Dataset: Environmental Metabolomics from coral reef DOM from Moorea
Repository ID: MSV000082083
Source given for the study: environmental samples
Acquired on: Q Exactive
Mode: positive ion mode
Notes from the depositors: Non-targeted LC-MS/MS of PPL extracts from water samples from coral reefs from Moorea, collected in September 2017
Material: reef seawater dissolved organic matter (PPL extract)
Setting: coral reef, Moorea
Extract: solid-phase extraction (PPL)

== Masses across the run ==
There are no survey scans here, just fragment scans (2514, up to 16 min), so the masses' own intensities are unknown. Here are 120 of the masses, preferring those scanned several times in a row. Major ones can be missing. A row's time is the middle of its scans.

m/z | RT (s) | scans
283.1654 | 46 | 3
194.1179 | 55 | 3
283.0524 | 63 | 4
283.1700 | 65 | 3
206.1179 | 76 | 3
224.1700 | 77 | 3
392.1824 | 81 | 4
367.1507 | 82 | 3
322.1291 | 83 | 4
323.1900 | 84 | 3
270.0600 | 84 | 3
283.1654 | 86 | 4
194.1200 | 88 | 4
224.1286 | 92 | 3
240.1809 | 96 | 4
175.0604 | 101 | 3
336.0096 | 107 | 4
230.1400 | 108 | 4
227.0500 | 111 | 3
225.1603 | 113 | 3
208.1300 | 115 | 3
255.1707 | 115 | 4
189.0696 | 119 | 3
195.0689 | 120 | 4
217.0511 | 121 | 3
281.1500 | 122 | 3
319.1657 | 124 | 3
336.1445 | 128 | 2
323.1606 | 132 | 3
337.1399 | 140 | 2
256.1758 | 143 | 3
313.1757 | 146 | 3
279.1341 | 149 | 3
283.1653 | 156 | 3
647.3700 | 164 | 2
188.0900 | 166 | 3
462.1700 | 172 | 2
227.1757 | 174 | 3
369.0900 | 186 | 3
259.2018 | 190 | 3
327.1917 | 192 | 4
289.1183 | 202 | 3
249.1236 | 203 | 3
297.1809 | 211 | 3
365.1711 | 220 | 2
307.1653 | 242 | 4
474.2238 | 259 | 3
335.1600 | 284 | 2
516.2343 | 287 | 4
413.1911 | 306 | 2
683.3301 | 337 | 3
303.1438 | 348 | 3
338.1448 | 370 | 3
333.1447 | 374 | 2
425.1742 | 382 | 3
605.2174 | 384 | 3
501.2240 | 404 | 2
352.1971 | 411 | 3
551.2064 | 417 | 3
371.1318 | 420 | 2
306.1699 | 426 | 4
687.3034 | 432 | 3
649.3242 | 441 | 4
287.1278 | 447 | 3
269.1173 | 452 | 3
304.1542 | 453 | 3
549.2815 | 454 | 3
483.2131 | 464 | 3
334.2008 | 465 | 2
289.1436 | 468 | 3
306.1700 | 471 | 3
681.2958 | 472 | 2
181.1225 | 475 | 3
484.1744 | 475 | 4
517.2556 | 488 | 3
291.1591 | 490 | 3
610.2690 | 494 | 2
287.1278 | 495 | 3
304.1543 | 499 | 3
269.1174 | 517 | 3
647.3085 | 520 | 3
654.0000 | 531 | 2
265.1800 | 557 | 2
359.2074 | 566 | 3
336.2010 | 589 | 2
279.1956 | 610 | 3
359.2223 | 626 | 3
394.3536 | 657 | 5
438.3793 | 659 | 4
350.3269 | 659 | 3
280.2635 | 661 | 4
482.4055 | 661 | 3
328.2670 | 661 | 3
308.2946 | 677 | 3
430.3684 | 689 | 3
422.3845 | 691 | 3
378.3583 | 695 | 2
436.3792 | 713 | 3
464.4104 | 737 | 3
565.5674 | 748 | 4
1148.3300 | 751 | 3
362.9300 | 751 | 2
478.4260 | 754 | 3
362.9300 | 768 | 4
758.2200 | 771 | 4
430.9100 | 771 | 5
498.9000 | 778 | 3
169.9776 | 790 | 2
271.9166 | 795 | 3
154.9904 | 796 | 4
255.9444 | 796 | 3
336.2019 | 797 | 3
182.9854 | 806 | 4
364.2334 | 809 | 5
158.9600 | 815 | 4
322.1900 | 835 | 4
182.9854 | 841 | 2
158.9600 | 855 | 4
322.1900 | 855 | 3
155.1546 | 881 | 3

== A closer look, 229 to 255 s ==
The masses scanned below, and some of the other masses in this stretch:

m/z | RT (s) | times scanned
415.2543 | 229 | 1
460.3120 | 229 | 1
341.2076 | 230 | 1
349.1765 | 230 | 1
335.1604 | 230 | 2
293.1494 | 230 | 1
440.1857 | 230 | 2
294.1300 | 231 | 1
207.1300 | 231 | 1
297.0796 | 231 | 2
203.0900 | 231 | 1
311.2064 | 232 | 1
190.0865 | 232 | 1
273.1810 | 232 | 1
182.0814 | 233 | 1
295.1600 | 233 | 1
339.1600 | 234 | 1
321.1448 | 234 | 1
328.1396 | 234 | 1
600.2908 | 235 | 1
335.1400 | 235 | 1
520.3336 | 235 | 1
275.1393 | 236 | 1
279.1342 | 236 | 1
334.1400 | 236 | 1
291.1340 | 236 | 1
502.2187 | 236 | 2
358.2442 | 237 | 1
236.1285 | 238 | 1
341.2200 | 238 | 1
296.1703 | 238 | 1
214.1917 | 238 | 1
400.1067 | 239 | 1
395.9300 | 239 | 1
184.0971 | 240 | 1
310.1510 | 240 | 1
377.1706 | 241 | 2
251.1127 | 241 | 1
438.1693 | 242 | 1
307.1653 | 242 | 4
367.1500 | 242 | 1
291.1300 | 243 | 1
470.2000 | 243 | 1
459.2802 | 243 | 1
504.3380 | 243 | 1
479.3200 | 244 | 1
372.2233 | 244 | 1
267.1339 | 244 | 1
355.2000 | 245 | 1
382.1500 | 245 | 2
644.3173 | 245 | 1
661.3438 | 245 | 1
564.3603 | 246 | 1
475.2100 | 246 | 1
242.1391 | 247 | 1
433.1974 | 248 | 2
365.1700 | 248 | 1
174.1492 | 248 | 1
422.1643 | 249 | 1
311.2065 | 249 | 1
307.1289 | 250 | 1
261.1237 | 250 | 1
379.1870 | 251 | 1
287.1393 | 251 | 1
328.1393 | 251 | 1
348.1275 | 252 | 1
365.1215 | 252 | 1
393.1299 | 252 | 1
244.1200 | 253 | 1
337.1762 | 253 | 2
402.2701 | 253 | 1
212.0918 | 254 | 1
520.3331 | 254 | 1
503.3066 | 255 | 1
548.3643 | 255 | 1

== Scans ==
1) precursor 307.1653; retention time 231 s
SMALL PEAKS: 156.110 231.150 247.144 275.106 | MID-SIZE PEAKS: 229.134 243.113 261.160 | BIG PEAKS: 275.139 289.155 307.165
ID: Ion formula C16H23N2O4+; adduct and structure open. Estimated probability 0.99.
Peak assignments:
  229.134: C14H17N2O+ loss of C2H6O3
  231.150: C14H19N2O+ loss of C2H4O3
  243.113: C14H15N2O2+
  247.144: C14H19N2O2+ loss of C2H4O2
  261.160: C15H21N2O2+ loss of CH2O2
  275.139: C15H19N2O3+ loss of CH4O
  289.155: C16H21N2O3+ loss of H2O
  307.165: C16H23N2O4+ precursor

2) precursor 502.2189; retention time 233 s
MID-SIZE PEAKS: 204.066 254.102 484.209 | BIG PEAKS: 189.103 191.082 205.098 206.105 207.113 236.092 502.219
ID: Formula candidates: C25H32N3O8+, score 0.70. If right, neutral C25H31N3O8, [M+H]+. Under C25H32N3O8+: fragments: 484.209 C25H30N3O7+, 254.102 C12H16NO5+, 236.092 C12H14NO4+, 207.113 C11H15N2O2+, 205.098 C11H13N2O2+, 204.066 C11H10NO3+, 191.082 C10H11N2O2+, 189.103 C11H13N2O+. Neutral losses: H2O to 484.209.

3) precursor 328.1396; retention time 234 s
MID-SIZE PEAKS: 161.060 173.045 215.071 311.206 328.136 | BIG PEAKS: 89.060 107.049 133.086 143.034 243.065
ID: Ion formula C15H22NO7+; adduct and structure open. Estimated probability 0.98.
Peak assignments:
  89.060: C4H9O2+
  107.049: C7H7O+
  133.086: C6H13O3+
  143.034: C6H7O4+
  161.060: C10H9O2+
  173.045: C7H9O5+
  215.071: C13H11O3+
  243.065: C14H11O4+
  328.136: C15H22NO7+ precursor

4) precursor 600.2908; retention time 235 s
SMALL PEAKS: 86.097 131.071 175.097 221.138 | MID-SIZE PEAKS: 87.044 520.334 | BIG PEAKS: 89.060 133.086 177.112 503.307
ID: [M+NH4]+ of C22H46O15S; best candidate, uncertain: O=S(=O)(O)OCCOCCOCCOCCOCCOCCOCCOCCOCCOCCOCCO. Estimated probability 0.67.
Peak assignments:
  87.044: C4H7O2+
  89.060: C4H9O2+
  133.086: C6H13O3+
  177.112: C8H17O4+
  221.138: C10H21O5+
  503.307: C22H47O12+ loss of H3NO3S
Candidates for C22H46O15S [M+NH4]+, with the chance of each:
  67% O=S(=O)(O)OCCOCCOCCOCCOCCOCCOCCOCCOCCOCCOCCO
  33% not listed

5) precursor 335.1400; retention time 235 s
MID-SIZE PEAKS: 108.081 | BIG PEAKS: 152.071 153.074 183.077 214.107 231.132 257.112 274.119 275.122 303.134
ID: By mass alone: 152.071 C8H10NO2+, 108.081 C7H10N+.

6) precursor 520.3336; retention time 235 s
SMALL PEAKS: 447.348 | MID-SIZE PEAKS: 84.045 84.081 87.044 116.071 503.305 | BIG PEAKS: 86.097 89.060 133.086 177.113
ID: Ion formula C22H50NO12+; adduct and structure open. Estimated probability 0.96.
Peak assignments:
  87.044: C4H7O2+
  89.060: C4H9O2+
  133.086: C6H13O3+
  177.113: C8H17O4+
  503.305: C22H47O12+ loss of NH3

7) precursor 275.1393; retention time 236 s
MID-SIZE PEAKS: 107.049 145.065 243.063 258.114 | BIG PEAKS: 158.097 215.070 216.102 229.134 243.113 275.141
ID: Ion formula C15H19N2O3+; adduct and structure open. Estimated probability 1.00.
Peak assignments:
  107.049: C7H7O+
  145.065: C10H9O+
  158.097: C11H12N+
  216.102: C13H14NO2+ loss of C2H5NO
  229.134: C14H17N2O+ loss of CH2O2
  243.113: C14H15N2O2+ loss of CH4O
  258.114: C15H16NO3+ loss of NH3
  275.141: C15H19N2O3+ precursor

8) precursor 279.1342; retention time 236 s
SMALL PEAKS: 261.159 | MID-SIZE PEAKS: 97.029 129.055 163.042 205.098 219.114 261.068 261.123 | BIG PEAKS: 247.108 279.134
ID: Tentative composition C14H19N2O4+. Estimated probability 0.54.
Peak assignments:
  97.029: C5H5O2+
  129.055: C6H9O3+
  205.098: C11H13N2O2+ loss of C3H6O2
  219.114: C12H15N2O2+ loss of C2H4O2
  247.108: C13H15N2O3+ loss of CH4O
  261.123: C14H17N2O3+ loss of H2O
  279.134: C14H19N2O4+ precursor

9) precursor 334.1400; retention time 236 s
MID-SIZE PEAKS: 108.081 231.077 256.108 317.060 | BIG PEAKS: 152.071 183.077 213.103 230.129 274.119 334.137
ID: Neutral losses: C2H4O2 to 274.119. By mass alone: 152.071 C8H10NO2+, 108.081 C7H10N+.

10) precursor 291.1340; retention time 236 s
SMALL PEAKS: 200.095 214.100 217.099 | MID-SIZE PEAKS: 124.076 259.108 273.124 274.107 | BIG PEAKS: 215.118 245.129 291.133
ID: Ion formula C15H19N2O4+; adduct and structure open. Estimated probability 0.99.
Peak assignments:
  124.076: C7H10NO+
  215.118: C13H15N2O+ loss of C2H4O3
  245.129: C14H17N2O2+ loss of CH2O2
  259.108: C14H15N2O3+ loss of CH4O
  273.124: C15H17N2O3+ loss of H2O
  274.107: C15H16NO4+ loss of NH3
  291.133: C15H19N2O4+ precursor

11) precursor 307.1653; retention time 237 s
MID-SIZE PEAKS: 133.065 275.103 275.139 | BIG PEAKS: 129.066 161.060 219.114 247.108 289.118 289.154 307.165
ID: Ion formula C16H23N2O4+; adduct and structure open. Estimated probability 0.96.
Peak assignments:
  129.066: C5H9N2O2+
  133.065: C9H9O+
  161.060: C10H9O2+
  219.114: C12H15N2O2+ loss of C4H8O2
  247.108: C13H15N2O3+ loss of C3H8O
  275.139: C15H19N2O3+ loss of CH4O
  289.154: C16H21N2O3+ loss of H2O
  307.165: C16H23N2O4+ precursor

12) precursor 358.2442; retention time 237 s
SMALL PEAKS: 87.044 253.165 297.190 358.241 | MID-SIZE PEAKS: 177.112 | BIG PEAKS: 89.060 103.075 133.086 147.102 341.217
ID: [M+NH4]+ of C15H32O8, probably COCCOCCOCCOCCOCCOCCOCCO. Estimated probability 0.76.
Peak assignments:
  89.060: C4H9O2+
  103.075: C5H11O2+ (*CCOCCOC)
  133.086: C6H13O3+
  147.102: C7H15O3+ (*CCOCCOCCOC)
  177.112: C8H17O4+
  341.217: C15H33O8+ loss of NH3
  358.241: C15H36NO8+ precursor
Candidates for C15H32O8 [M+NH4]+, with the chance of each:
  76% COCCOCCOCCOCCOCCOCCOCCO
  24% not listed

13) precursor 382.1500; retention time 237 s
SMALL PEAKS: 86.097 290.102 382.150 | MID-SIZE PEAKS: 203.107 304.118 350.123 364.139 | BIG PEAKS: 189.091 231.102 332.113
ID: Ion formula C18H24NO8+; adduct and structure open. Estimated probability 0.99.
Peak assignments:
  189.091: C12H13O2+
  203.107: C13H15O2+
  231.102: C14H15O3+
  304.118: C16H18NO5+ loss of C2H6O3
  332.113: C17H18NO6+
  350.123: C17H20NO7+ loss of CH4O
  364.139: C18H22NO7+ loss of H2O
  382.150: C18H24NO8+ precursor

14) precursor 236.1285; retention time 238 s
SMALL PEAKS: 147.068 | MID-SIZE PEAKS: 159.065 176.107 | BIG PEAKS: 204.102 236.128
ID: Ion C13H18NO3+, likely [M+H]+ of C13H17NO3; structure open. Estimated probability 0.87.
Peak assignments:
  176.107: C11H14NO+ loss of C2H4O2
  204.102: C12H14NO2+ loss of CH4O
  236.128: C13H18NO3+ precursor

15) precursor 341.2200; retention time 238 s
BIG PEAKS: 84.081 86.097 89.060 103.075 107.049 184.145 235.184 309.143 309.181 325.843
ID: By mass alone: 107.049 C7H7O+, 103.075 C5H11O2+, 89.060 C4H9O2+, 86.097 C5H12N+, 84.081 C5H10N+. Possible markers: 89.060 (polyethylene glycol unit), 86.097 (leucine or isoleucine immonium), 84.081 (lysine or pipecolate immonium).

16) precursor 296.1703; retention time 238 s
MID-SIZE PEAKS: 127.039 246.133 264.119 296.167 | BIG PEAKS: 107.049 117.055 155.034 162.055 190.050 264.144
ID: Tentative composition C12H26NO7+. This scan alone may not settle the call. Estimated probability 0.70.
Peak assignments:
  107.049: C7H7O+
  117.055: C5H9O3+
  127.039: C6H7O3+
  155.034: C7H7O4+
  162.055: C9H8NO2+
  264.144: C11H22NO6+ loss of CH4O

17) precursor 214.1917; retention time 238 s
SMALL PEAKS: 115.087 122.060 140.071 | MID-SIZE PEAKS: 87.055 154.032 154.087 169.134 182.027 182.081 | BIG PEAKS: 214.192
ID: Neutral losses: C2H7N to 169.134. By mass alone: 169.134 C9H17N2O+, 115.087 C5H11N2O+, 87.055 C3H7N2O+.

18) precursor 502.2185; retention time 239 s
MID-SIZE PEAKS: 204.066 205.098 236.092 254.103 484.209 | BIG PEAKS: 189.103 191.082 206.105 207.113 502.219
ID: Formula candidates: C25H32N3O8+, score 0.67. If right, neutral C25H31N3O8, [M+H]+. Under C25H32N3O8+: fragment formulas: 484.209 C25H30N3O7+, 254.103 C12H16NO5+, 236.092 C12H14NO4+, 207.113 C11H15N2O2+, 205.098 C11H13N2O2+, 204.066 C11H10NO3+, 191.082 C10H11N2O2+, 189.103 C11H13N2O+.

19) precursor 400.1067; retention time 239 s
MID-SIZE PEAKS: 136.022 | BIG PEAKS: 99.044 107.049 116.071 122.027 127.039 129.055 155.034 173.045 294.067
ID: Formula candidates: C17H22NO8S+, score 0.66. Under C17H22NO8S+: assigned ions: 173.045 C7H9O5+, 155.034 C7H7O4+, 129.055 C6H9O3+, 127.039 C6H7O3+, 107.049 C7H7O+, 99.044 C5H7O2+.

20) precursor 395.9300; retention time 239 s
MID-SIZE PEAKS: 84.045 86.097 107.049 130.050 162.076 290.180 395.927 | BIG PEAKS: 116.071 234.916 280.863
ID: By mass alone: 162.076 C6H12NO4+, 130.050 C5H8NO3+, 116.071 C5H10NO2+, 107.049 C7H7O+, 86.097 C5H12N+, 84.045 C4H6NO+.

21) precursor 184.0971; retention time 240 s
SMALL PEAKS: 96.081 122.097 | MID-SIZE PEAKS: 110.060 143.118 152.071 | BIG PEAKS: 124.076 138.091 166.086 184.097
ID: Ion formula C9H14NO3+; adduct and structure open. Estimated probability 1.00.
Peak assignments:
  110.060: C6H8NO+ loss of C3H6O2
  124.076: C7H10NO+ loss of C2H4O2
  138.091: C8H12NO+ loss of CH2O2
  152.071: C8H10NO2+ loss of CH4O
  166.086: C9H12NO2+ loss of H2O
  184.097: C9H14NO3+ precursor

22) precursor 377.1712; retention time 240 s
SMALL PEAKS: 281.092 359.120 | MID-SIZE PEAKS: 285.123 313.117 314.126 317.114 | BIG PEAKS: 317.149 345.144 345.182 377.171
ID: Ion C19H25N2O6+, likely [M+H]+ of C19H24N2O6; structure open. Estimated probability 0.94.
Peak assignments:
  281.092: C16H13N2O3+
  285.123: C16H17N2O3+ loss of C3H8O3
  314.126: C17H18N2O4+•
  317.114: C16H17N2O5+ loss of C3H8O
  317.149: C17H21N2O4+ loss of C2H4O2
  345.144: C18H21N2O5+ loss of CH4O
  377.171: C19H25N2O6+ precursor

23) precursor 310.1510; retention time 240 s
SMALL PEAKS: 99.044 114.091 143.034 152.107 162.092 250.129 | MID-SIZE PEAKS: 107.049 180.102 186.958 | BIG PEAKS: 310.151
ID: Tentative composition C12H24NO8+. This scan alone may not settle the call. Estimated probability 0.63.
Peak assignments:
  99.044: C5H7O2+
  107.049: C7H7O+
  143.034: C6H7O4+
  152.107: C9H14NO+
  162.092: C10H12NO+
  180.102: C10H14NO2+
  250.129: C10H20NO6+ loss of C2H4O2
  310.151: C12H24NO8+ precursor

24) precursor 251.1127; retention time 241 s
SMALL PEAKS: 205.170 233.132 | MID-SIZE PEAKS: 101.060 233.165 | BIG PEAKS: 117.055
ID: Ion formula C10H19O7+; adduct and structure open. Another ion of the same compound would help confirm this. Estimated probability 0.93.
Peak assignments:
  101.060: C5H9O2+
  117.055: C5H9O3+

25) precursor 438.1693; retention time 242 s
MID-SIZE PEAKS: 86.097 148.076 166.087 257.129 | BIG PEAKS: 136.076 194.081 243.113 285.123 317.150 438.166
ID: Formula candidates: C20H28N3O6S+, score 0.71. If right, neutral C20H27N3O6S, [M+H]+. Under C20H28N3O6S+: fragments: 317.150 C17H21N2O4+, 285.123 C16H17N2O3+, 257.129 C15H17N2O2+, 243.113 C14H15N2O2+, 194.081 C10H12NO3+, 166.087 C9H12NO2+, 148.076 C9H10NO+, 136.076 C8H10NO+, 86.097 C5H12N+.

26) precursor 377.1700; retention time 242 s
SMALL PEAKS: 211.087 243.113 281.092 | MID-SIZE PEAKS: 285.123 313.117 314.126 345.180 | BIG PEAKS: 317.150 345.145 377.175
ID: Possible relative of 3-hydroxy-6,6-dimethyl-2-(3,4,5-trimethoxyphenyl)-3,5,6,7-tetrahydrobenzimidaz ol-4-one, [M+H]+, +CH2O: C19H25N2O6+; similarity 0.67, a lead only. Neutral losses: CH4O to 345.145, C2H4O2 to 317.150.

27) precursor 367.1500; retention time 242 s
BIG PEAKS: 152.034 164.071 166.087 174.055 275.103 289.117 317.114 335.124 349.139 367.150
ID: Ion C17H23N2O7+, likely [M+H]+ of C17H22N2O7; structure open. Estimated probability 0.78.
Peak assignments:
  152.034: C7H6NO3+
  164.071: C9H10NO2+
  166.087: C9H12NO2+
  174.055: C10H8NO2+
  275.103: C14H15N2O4+ loss of C3H8O3
  289.117: C12H19NO7+•
  317.114: C16H17N2O5+
  335.124: C16H19N2O6+ loss of CH4O
  349.139: C17H21N2O6+ loss of H2O
  367.150: C17H23N2O7+ precursor

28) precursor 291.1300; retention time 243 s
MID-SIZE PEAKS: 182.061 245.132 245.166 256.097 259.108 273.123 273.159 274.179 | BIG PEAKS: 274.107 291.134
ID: No annotation.

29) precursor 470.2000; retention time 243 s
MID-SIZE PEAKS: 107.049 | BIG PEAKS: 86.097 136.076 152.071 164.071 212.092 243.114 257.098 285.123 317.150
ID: By mass alone: 152.071 C8H10NO2+, 136.076 C8H10NO+, 107.049 C7H7O+, 86.097 C5H12N+. Possible markers: 136.076 (tyrosine immonium), 86.097 (leucine or isoleucine immonium).

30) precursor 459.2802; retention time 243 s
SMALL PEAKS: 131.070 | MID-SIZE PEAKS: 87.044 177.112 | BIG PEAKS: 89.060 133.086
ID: C20H42O11, seen as [M+H]+; assigned to decaethylene glycol, OCCOCCOCCOCCOCCOCCOCCOCCOCCOCCO. Estimated probability 0.92.
Peak assignments:
  87.044: C4H7O2+
  89.060: C4H9O2+ (*CCOCCO)
  133.086: C6H13O3+ (*CCOCCOCCO)
  177.112: C8H17O4+ (*CCOCCOCCOCCO)
Candidates for C20H42O11 [M+H]+, with the chance of each:
  92% decaethylene glycol, OCCOCCOCCOCCOCCOCCOCCOCCOCCOCCO
  8% not listed

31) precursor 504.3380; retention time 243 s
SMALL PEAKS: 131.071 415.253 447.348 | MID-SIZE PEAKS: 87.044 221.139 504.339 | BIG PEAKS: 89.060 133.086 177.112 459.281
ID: [M+NH4]+ of C22H46O11; best candidate, uncertain: CCOCCOCCOCCOCCOCCOCCOCCOCCOCCOCCO. Estimated probability 0.64.
Peak assignments:
  87.044: C4H7O2+
  89.060: C4H9O2+
  133.086: C6H13O3+
  177.112: C8H17O4+
  221.139: C10H21O5+
  459.281: C20H43O11+ loss of C2H7N
  504.339: C22H50NO11+ precursor
Candidates for C22H46O11 [M+NH4]+, with the chance of each:
  64% CCOCCOCCOCCOCCOCCOCCOCCOCCOCCOCCO
  3% OCCOCCOCCOCCOCCCCOCCOCCOCCOCCOCCO
  33% not listed

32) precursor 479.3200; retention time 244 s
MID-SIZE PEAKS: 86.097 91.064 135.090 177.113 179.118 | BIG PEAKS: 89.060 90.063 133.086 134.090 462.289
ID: By mass alone: 133.086 C6H13O3+, 89.060 C4H9O2+, 86.097 C5H12N+. Possible markers: 133.086 (polyethylene glycol unit), 89.060 (polyethylene glycol unit).

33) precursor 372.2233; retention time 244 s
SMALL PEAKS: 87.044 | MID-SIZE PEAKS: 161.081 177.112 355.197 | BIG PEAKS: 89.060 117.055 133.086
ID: [M+NH4]+ of C15H30O9, probably COC(=O)COCCOCCOCCOCCOCCOCCO. Estimated probability 0.73.
Peak assignments:
  89.060: C4H9O2+ (*CCOCCO)
  117.055: C5H9O3+
  133.086: C6H13O3+ (*CCOCCOCCO)
  161.081: C7H13O4+
  177.112: C8H17O4+ (*CCOCCOCCOCCO)
  355.197: C15H31O9+ loss of NH3
Candidates for C15H30O9 [M+NH4]+, with the chance of each:
  73% COC(=O)COCCOCCOCCOCCOCCOCCO
  5% O=C(O)CCOCCOCCOCCOCCOCCOCCO
  22% not listed

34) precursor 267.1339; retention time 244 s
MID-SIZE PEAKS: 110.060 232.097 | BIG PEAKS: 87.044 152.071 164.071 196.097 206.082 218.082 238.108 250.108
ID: Tentative composition C13H19N2O4+. Estimated probability 0.52.
Peak assignments:
  87.044: C4H7O2+
  110.060: C6H8NO+
  152.071: C8H10NO2+
  164.071: C9H10NO2+
  196.097: C10H14NO3+ loss of C3H5NO
  206.082: C11H12NO3+ loss of C2H7NO
  218.082: C12H12NO3+
  232.097: C13H14NO3+ loss of H2O + NH3
  238.108: C12H16NO4+ loss of CH3N
  250.108: C13H16NO4+ loss of NH3

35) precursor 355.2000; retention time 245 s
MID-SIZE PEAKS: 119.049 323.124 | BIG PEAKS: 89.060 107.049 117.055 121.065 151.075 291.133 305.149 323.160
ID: By mass alone: 121.065 C8H9O+, 117.055 C5H9O3+, 107.049 C7H7O+, 89.060 C4H9O2+. Possible markers: 89.060 (polyethylene glycol unit).

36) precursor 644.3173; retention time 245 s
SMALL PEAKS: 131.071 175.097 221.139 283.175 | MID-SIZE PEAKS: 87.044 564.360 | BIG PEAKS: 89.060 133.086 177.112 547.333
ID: [M+NH4]+ of C24H50O16S; best candidate, uncertain: O=S(=O)(O)OCCOCCOCCOCCOCCOCCOCCOCCOCCOCCOCCOCCO. Estimated probability 0.64.
Peak assignments:
  87.044: C4H7O2+
  89.060: C4H9O2+
  131.071: C6H11O3+
  133.086: C6H13O3+
  177.112: C8H17O4+
  221.139: C10H21O5+
  547.333: C24H51O13+ loss of H3NO3S
Candidates for C24H50O16S [M+NH4]+, with the chance of each:
  64% O=S(=O)(O)OCCOCCOCCOCCOCCOCCOCCOCCOCCOCCOCCOCCO
  36% not listed

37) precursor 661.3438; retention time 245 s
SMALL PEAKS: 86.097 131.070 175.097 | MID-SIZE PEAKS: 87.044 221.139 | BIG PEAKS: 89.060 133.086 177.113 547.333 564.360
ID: Tentative composition C24H57N2O16S+. Another ion of the same compound would help confirm this. Estimated probability 0.72.
Peak assignments:
  87.044: C4H7O2+
  89.060: C4H9O2+
  131.070: C6H11O3+
  133.086: C6H13O3+
  177.113: C8H17O4+
  221.139: C10H21O5+

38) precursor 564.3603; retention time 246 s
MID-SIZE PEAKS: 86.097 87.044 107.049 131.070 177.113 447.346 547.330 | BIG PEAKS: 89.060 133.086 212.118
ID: C24H50O13, seen as [M+NH4]+; assigned to dodecaethylene glycol, OCCOCCOCCOCCOCCOCCOCCOCCOCCOCCOCCOCCO. Estimated probability 0.93.
Peak assignments:
  87.044: C4H7O2+
  89.060: C4H9O2+ (*CCOCCO)
  107.049: C7H7O+
  131.070: C6H11O3+
  133.086: C6H13O3+ (*CCOCCOCCO)
  177.113: C8H17O4+ (*CCOCCOCCOCCO)
Candidates for C24H50O13 [M+NH4]+, with the chance of each:
  93% dodecaethylene glycol, OCCOCCOCCOCCOCCOCCOCCOCCOCCOCCOCCOCCO
  7% not listed

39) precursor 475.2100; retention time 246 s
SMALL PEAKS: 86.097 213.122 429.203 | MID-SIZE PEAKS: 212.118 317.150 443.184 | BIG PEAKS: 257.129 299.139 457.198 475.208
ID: Tentative composition C25H27N6O4+. Estimated probability 0.73.
Peak assignments:
  86.097: C5H12N+
  212.118: C13H14N3+
  213.122: C8H15N5O2+•
  257.129: C15H17N2O2+
  299.139: C17H19N2O3+
  317.150: C17H21N2O4+
  429.203: C24H25N6O2+ loss of CH2O2
  443.184: C24H23N6O3+ loss of CH4O
  457.198: C25H25N6O3+ loss of H2O
  475.208: C25H27N6O4+ precursor

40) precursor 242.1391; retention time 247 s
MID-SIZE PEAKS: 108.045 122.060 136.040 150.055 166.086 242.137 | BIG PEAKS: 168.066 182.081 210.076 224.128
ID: Ion formula C12H20NO4+; adduct and structure open. Estimated probability 0.99.
Peak assignments:
  108.045: C6H6NO+
  122.060: C7H8NO+
  166.086: C9H12NO2+ loss of C3H8O2
  168.066: C8H10NO3+ loss of C4H10O
  182.081: C9H12NO3+ loss of C3H8O
  224.128: C12H18NO3+ loss of H2O
  242.137: C12H20NO4+ precursor

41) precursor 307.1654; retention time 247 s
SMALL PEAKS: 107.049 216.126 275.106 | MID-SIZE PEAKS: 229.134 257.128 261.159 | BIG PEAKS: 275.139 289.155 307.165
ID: Ion C16H23N2O4+, likely [M+H]+ of C16H22N2O4; structure open. Estimated probability 0.92.
Peak assignments:
  229.134: C14H17N2O+ loss of C2H6O3
  257.128: C15H17N2O2+
  261.159: C15H21N2O2+ loss of CH2O2
  275.139: C15H19N2O3+ loss of CH4O
  289.155: C16H21N2O3+ loss of H2O
  307.165: C16H23N2O4+ precursor

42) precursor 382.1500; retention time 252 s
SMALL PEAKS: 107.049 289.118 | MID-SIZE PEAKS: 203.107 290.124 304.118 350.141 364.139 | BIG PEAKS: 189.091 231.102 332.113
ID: Ion formula C18H24NO8+; adduct and structure open. Estimated probability 0.99.
Peak assignments:
  189.091: C12H13O2+
  203.107: C13H15O2+
  231.102: C14H15O3+
  290.124: C12H20NO7+ loss of C6H4O
  304.118: C16H18NO5+ loss of C2H6O3
  332.113: C17H18NO6+
  364.139: C18H22NO7+ loss of H2O

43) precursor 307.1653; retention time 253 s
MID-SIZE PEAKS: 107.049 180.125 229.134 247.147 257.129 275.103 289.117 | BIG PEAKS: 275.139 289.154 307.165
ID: Ion C16H23N2O4+, likely [M+H]+ of C16H22N2O4; structure open. Estimated probability 0.78.
Peak assignments:
  107.049: C7H7O+
  229.134: C14H17N2O+ loss of C2H6O3
  257.129: C15H17N2O2+
  275.139: C15H19N2O3+ loss of CH4O
  289.154: C16H21N2O3+ loss of H2O
  307.165: C16H23N2O4+ precursor
Candidates for C16H22N2O4 [M+H]+, with the chance of each:
  10% Diatretol, COC1(CC(C)C)NC(=O)C(O)(Cc2ccccc2)NC1=O
  90% not listed

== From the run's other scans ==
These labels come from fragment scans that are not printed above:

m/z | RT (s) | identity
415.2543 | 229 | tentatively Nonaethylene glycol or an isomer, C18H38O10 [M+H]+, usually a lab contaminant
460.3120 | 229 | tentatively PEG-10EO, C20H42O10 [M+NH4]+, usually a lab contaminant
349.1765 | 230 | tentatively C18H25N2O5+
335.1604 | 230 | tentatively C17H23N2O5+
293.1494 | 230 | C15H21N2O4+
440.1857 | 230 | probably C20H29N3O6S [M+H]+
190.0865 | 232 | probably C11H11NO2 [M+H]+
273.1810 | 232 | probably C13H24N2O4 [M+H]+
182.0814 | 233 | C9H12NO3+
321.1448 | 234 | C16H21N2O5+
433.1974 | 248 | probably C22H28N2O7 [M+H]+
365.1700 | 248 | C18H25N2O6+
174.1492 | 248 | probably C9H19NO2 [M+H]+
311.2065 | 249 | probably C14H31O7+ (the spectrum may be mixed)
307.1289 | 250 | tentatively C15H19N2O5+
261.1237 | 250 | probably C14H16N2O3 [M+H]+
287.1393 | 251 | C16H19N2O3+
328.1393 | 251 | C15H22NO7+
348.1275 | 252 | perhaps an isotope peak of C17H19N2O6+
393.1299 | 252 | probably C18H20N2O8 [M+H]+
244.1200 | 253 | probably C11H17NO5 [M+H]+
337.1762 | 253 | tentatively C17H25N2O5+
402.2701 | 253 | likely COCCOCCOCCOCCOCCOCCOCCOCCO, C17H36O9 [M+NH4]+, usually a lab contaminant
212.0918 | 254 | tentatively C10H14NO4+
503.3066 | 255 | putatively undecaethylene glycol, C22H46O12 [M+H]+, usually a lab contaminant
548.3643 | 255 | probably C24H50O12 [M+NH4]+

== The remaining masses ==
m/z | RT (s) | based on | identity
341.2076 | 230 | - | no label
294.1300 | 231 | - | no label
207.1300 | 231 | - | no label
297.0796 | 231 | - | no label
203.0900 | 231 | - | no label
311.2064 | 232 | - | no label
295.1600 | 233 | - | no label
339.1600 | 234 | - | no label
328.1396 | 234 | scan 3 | C15H22NO7+
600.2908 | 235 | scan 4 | tentatively O=S(=O)(O)OCCOCCOCCOCCOCCOCCOCCOCCOCCOCCOCCO, C22H46O15S [M+NH4]+, usually a lab contaminant
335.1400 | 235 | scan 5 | no label
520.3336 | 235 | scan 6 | C22H50NO12+, in a PEG-type series, so probably a contaminant
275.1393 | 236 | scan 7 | C15H19N2O3+
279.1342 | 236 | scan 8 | tentatively C14H19N2O4+
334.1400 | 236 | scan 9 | no label
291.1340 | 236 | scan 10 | C15H19N2O4+
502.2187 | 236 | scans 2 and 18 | no label
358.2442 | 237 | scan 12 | likely COCCOCCOCCOCCOCCOCCOCCO, C15H32O8 [M+NH4]+, usually a lab contaminant
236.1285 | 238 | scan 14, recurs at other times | probably C13H17NO3 [M+H]+ (perhaps background, or a peak's tail)
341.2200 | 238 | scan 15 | no label
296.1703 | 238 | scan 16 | tentatively C12H26NO7+
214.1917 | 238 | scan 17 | no label
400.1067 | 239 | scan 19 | no label
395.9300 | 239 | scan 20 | no label
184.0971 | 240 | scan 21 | C9H14NO3+
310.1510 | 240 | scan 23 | tentatively C12H24NO8+
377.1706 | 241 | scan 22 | probably C19H24N2O6 [M+H]+
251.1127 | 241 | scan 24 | probably C10H19O7+
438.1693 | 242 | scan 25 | no label
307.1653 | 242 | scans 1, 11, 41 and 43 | probably C16H22N2O4 [M+H]+
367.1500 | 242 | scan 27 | probably C17H22N2O7 [M+H]+
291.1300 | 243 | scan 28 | no label
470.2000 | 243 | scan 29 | no label
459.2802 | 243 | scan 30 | decaethylene glycol, C20H42O11 [M+H]+, usually a lab contaminant
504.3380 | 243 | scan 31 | tentatively CCOCCOCCOCCOCCOCCOCCOCCOCCOCCOCCO, C22H46O11 [M+NH4]+, usually a lab contaminant
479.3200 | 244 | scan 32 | no label
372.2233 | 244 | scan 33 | likely COC(=O)COCCOCCOCCOCCOCCOCCO, C15H30O9 [M+NH4]+, usually a lab contaminant
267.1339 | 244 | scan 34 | tentatively C13H19N2O4+
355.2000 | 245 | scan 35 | no label
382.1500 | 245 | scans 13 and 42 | C18H24NO8+
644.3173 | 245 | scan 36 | tentatively O=S(=O)(O)OCCOCCOCCOCCOCCOCCOCCOCCOCCOCCOCCOCCO, C24H50O16S [M+NH4]+, usually a lab contaminant
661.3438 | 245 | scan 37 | tentatively C24H57N2O16S+
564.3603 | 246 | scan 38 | dodecaethylene glycol, C24H50O13 [M+NH4]+, usually a lab contaminant
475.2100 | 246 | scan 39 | tentatively C25H27N6O4+
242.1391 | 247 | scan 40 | C12H20NO4+
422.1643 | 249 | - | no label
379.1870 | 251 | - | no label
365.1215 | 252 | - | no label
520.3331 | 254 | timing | probably [M+NH4]+ of the molecule that gives 503.3066 (putatively undecaethylene glycol), usually a lab contaminant

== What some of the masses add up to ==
- At 255 s, 2 masses probably come from one molecule, putatively undecaethylene glycol (C22H46O12), usually a lab contaminant: 503.3066 [M+H]+ and 520.3331 [M+NH4]+.